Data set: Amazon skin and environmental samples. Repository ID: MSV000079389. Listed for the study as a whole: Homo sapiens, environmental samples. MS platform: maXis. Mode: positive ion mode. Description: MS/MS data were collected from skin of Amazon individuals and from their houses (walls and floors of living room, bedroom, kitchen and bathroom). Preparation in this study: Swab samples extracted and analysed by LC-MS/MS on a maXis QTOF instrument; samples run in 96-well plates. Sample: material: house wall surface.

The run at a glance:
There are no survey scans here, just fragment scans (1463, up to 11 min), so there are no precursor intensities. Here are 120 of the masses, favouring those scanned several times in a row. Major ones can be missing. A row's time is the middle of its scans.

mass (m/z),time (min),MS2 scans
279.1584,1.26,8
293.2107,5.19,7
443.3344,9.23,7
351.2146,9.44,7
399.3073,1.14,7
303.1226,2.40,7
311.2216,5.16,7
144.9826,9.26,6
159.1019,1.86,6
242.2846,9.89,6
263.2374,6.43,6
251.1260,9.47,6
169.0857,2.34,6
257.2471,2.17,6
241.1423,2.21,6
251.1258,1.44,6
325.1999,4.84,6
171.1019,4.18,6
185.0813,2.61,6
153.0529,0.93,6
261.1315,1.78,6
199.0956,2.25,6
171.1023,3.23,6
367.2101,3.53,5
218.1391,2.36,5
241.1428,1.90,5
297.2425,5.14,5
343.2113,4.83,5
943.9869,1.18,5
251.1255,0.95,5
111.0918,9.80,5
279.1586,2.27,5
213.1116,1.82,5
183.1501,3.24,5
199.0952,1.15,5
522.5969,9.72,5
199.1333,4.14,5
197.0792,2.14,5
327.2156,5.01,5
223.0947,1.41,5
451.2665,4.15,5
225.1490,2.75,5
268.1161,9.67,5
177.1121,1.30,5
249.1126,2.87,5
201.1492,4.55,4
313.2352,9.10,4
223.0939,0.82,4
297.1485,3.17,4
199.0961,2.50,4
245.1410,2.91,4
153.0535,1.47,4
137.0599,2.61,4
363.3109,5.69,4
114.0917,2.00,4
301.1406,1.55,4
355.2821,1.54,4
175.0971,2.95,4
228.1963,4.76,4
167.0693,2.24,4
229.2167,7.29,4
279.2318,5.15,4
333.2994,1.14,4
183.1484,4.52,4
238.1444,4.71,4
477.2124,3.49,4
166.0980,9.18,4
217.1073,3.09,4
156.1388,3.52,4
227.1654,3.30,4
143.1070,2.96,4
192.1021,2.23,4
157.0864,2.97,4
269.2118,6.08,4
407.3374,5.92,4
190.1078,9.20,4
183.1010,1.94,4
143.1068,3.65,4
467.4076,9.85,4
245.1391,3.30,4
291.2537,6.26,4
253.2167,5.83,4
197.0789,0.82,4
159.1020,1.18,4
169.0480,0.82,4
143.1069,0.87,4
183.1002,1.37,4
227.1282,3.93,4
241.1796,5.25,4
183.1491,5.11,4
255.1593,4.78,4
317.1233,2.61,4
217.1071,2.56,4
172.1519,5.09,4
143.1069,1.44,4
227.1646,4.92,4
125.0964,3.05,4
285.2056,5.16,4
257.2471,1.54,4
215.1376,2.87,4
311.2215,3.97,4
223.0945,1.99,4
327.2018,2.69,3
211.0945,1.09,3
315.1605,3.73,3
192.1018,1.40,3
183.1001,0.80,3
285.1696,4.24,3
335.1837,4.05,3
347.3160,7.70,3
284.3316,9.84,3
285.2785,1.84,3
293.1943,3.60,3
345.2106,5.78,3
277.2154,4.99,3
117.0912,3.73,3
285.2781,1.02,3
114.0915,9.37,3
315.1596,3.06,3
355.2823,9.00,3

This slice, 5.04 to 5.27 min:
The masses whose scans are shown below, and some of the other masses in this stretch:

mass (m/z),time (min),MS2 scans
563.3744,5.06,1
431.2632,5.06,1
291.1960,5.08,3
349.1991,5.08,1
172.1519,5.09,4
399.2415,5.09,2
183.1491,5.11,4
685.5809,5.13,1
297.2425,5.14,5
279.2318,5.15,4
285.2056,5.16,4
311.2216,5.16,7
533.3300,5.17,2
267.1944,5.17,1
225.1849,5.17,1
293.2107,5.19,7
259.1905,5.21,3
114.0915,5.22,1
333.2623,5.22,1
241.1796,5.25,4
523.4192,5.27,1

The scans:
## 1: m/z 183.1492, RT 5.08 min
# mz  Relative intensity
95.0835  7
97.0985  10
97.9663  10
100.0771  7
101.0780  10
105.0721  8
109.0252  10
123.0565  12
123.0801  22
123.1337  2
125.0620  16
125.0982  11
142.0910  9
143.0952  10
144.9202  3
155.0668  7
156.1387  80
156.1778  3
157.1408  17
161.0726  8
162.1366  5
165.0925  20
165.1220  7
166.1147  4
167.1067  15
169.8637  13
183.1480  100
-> Best ion formula, uncertain: C10H19N2O+.

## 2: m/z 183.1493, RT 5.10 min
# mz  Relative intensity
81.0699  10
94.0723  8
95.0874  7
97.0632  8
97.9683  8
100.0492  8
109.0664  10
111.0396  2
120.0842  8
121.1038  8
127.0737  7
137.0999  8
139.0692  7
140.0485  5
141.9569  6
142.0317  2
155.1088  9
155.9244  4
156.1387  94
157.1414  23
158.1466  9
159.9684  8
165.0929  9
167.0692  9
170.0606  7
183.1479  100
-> C10H19N2O+; most likely C10H18N2O as [M+H]+. No structure assigned.
Fragment ions: 81.0699 C6H9+ | 156.1387 C9H18NO+ (loss of HCN) | 183.1479 C10H19N2O+ (precursor)

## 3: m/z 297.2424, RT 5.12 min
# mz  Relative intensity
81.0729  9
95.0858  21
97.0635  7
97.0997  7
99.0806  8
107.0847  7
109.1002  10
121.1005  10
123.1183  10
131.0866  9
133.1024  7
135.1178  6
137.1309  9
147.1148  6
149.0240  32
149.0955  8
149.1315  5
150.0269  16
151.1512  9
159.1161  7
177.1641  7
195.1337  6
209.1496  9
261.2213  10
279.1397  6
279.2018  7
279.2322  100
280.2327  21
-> Ion formula C18H33O3+; adduct and structure open.
Fragment ions: 95.0858 C7H11+ | 99.0806 C6H11O+ | 107.0847 C8H11+ | 109.1002 C8H13+ | 121.1005 C9H13+ | 131.0866 C10H11+ | 135.1178 C10H15+ | 149.0955 C10H13O+ | 149.1315 C11H17+ | 159.1161 C12H15+ | 177.1641 C13H21+ | 261.2213 C18H29O+ (loss of 2 H2O) | 279.2322 C18H31O2+ (loss of H2O)

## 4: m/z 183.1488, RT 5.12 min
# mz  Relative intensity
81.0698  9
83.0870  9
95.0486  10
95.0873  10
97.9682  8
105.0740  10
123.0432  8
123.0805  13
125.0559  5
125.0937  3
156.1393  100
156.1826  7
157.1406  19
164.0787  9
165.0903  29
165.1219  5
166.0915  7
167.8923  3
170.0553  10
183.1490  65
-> C10H19N2O+; most likely C10H18N2O as [M+H]+. No structure assigned. A better scan would help confirm this.
Fragment ions: 81.0698 C6H9+ | 95.0486 C6H7O+ (loss of C4H12N2) | 123.0805 C8H11O+ (loss of C2H8N2) | 156.1393 C9H18NO+ (loss of HCN) | 183.1490 C10H19N2O+ (precursor)

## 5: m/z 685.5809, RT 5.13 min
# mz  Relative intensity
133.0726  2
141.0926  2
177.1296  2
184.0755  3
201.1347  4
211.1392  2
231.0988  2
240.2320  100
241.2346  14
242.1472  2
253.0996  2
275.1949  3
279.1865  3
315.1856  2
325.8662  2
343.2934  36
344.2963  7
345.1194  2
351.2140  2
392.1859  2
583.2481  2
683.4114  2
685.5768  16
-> Ion formula C38H77N4O6+; adduct and structure open.
Fragment ions: 240.2320 C15H30NO+ | 343.2934 C19H39N2O3+ | 685.5768 C38H77N4O6+ (precursor)

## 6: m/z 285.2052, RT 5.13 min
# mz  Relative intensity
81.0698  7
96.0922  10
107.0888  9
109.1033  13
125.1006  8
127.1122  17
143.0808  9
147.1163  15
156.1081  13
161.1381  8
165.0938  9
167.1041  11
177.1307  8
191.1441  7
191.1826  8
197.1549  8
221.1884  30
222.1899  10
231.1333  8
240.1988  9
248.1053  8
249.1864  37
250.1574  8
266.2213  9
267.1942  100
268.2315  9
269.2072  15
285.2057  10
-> Best ion formula, uncertain: C16H29O4+.
Fragment ions: 81.0698 C6H9+ | 127.1122 C8H15O+ | 147.1163 C11H15+ | 191.1441 C13H19O+ | 197.1549 C12H21O2+ (loss of C4H8O2) | 249.1864 C16H25O2+ (loss of 2 H2O) | 267.1942 C16H27O3+ (loss of H2O) | 285.2057 C16H29O4+ (precursor)

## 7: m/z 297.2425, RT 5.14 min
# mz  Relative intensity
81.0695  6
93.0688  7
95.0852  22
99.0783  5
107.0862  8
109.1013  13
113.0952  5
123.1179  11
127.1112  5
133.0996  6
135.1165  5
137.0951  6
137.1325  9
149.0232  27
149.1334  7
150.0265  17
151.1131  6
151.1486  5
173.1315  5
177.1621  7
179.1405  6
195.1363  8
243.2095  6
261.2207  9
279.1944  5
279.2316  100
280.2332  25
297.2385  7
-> Ion formula C18H33O3+; adduct and structure open.
Fragment ions: 81.0695 C6H9+ | 93.0688 C7H9+ | 95.0852 C7H11+ | 107.0862 C8H11+ | 109.1013 C8H13+ | 113.0952 C7H13O+ | 127.1112 C8H15O+ | 135.1165 C10H15+ | 137.0951 C9H13O+ | 137.1325 C10H17+ | 149.1334 C11H17+ | 151.1486 C11H19+ | 243.2095 C18H27+ (loss of 3 H2O) | 261.2207 C18H29O+ (loss of 2 H2O) | 279.2316 C18H31O2+ (loss of H2O)

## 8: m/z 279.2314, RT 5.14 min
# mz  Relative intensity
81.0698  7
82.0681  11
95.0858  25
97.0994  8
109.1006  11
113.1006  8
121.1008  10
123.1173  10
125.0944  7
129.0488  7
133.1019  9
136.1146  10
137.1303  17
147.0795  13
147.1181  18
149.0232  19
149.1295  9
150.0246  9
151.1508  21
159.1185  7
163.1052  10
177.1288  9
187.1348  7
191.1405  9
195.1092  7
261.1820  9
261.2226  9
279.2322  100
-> Ion formula C18H31O2+; adduct and structure open.

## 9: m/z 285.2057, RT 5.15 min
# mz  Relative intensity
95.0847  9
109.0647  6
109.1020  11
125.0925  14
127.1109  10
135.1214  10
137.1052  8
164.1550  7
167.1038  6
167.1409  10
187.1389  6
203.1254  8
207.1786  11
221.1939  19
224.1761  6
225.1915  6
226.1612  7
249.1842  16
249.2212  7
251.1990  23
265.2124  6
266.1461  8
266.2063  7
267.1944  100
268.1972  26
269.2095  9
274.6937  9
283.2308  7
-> Ion formula C16H29O4+; adduct and structure open.
Fragment ions: 95.0847 C7H11+ | 109.0647 C7H9O+ | 109.1020 C8H13+ | 127.1109 C8H15O+ | 249.1842 C16H25O2+ (loss of 2 H2O) | 267.1944 C16H27O3+ (loss of H2O)

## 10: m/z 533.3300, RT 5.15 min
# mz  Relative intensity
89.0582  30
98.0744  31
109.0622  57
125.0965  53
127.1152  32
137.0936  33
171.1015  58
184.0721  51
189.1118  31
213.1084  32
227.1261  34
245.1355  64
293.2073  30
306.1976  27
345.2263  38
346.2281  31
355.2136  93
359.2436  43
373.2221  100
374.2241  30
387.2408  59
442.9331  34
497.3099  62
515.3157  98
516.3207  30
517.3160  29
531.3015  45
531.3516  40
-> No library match. Formula: undetermined. Neutral losses: 2 H2O to 497.3099. Small ions: 125.0965 C8H13O+.

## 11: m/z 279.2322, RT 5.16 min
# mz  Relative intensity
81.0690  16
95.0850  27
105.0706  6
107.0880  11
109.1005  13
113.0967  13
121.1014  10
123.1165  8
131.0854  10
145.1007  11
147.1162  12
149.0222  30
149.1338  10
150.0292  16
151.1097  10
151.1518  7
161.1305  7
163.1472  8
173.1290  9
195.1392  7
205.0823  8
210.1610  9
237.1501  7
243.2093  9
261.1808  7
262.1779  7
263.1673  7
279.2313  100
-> Ion formula C18H31O2+; adduct and structure open.

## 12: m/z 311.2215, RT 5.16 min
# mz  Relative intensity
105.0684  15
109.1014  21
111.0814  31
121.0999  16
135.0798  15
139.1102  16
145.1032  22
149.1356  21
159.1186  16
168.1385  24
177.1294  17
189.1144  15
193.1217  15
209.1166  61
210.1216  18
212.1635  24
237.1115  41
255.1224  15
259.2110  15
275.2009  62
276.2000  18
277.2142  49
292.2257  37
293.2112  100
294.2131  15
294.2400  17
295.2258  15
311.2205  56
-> Ion formula C18H31O4+; adduct and structure open.

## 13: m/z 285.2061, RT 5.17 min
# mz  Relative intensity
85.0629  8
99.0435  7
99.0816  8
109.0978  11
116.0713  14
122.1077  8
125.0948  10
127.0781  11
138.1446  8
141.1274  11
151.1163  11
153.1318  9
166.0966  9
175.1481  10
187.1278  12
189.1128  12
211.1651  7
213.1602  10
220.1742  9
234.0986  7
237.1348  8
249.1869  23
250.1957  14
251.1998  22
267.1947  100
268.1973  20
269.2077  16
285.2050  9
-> C16H29O4+; most likely C16H28O4 as [M+H]+. No structure assigned.

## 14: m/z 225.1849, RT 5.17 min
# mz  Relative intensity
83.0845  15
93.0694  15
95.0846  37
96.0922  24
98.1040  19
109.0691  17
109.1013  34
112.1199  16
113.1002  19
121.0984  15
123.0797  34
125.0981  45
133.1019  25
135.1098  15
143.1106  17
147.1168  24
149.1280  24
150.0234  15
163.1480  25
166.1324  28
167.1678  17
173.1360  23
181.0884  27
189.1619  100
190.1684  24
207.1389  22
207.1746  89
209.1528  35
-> Ion formula C14H25O2+; adduct and structure open. Much of the strong signal is not assigned to this ion.

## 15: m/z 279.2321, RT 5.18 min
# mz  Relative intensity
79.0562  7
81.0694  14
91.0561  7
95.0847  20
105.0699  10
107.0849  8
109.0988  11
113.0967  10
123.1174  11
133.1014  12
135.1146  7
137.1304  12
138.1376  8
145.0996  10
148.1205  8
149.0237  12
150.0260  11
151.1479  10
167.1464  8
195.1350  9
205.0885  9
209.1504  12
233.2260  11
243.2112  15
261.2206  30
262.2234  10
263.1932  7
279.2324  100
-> Ion formula C18H31O2+; adduct and structure open.

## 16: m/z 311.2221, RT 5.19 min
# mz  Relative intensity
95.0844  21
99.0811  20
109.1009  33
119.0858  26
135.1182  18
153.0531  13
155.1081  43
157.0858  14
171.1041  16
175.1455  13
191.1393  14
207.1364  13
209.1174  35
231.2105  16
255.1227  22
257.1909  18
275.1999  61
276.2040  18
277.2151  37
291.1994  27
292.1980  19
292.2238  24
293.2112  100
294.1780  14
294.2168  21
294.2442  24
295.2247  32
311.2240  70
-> Ion formula C18H31O4+; adduct and structure open.

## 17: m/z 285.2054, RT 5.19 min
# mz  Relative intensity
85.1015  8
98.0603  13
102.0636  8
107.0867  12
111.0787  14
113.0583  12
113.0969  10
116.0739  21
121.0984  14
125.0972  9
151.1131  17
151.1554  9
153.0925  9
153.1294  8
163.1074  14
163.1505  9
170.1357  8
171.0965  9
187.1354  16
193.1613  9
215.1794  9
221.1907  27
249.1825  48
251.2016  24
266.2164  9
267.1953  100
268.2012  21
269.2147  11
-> Ion formula C16H29O4+; adduct and structure open. A better scan would help confirm this.

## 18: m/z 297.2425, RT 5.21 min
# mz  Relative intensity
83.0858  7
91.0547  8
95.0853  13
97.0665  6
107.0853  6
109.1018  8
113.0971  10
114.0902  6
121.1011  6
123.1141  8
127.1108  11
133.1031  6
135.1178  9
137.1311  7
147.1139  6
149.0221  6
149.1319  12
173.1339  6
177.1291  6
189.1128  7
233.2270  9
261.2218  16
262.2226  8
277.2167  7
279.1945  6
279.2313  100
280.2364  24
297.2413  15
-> Ion formula C18H33O3+; adduct and structure open.
Fragment ions: 83.0858 C6H11+ | 91.0547 C7H7+ | 95.0853 C7H11+ | 107.0853 C8H11+ | 109.1018 C8H13+ | 113.0971 C7H13O+ | 121.1011 C9H13+ | 127.1108 C8H15O+ | 135.1178 C10H15+ | 149.1319 C11H17+ | 233.2270 C17H29+ (loss of CH2O2 + H2O) | 261.2218 C18H29O+ (loss of 2 H2O) | 279.2313 C18H31O2+ (loss of H2O) | 297.2413 C18H33O3+ (precursor)

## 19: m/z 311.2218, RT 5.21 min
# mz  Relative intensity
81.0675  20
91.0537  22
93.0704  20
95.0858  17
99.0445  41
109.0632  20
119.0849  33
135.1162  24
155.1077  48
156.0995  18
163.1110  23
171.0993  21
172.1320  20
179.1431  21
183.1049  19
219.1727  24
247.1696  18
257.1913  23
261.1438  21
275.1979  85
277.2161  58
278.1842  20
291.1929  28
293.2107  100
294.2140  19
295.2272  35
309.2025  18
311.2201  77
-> Ion formula C18H31O4+; adduct and structure open.

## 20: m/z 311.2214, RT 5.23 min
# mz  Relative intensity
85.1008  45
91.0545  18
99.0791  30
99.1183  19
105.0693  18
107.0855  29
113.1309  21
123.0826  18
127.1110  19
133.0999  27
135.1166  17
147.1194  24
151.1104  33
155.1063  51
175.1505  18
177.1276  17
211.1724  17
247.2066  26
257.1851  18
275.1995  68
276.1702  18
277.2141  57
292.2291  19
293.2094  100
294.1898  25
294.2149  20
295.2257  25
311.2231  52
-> Ion formula C18H31O4+; adduct and structure open.

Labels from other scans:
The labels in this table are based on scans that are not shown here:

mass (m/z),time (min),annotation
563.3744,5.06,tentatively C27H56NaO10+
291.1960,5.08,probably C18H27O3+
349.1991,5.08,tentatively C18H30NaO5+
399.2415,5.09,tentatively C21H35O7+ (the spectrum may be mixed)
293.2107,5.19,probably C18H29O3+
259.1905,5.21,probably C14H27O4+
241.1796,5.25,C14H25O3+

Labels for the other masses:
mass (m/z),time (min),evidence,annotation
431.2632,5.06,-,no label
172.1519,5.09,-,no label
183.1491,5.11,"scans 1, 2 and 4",probably C10H18N2O [M+H]+
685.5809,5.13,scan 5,C38H77N4O6+
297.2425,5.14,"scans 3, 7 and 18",C18H33O3+
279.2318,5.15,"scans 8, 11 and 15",probably C18H31O2+
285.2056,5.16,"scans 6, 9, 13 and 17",probably C16H28O4 [M+H]+
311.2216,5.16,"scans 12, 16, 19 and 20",probably C18H31O4+
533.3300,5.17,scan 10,no label
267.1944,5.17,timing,probably [M+H-H2O]+ of the molecule that gives 285.2056 (C16H28O4)
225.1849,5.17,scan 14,probably C14H25O2+ (the spectrum may be mixed)
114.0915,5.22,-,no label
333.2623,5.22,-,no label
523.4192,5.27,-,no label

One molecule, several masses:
- At 5.16 min, 2 masses probably come from one molecule, C16H28O4: 285.2056 [M+H]+ and 267.1944 [M+H-H2O]+.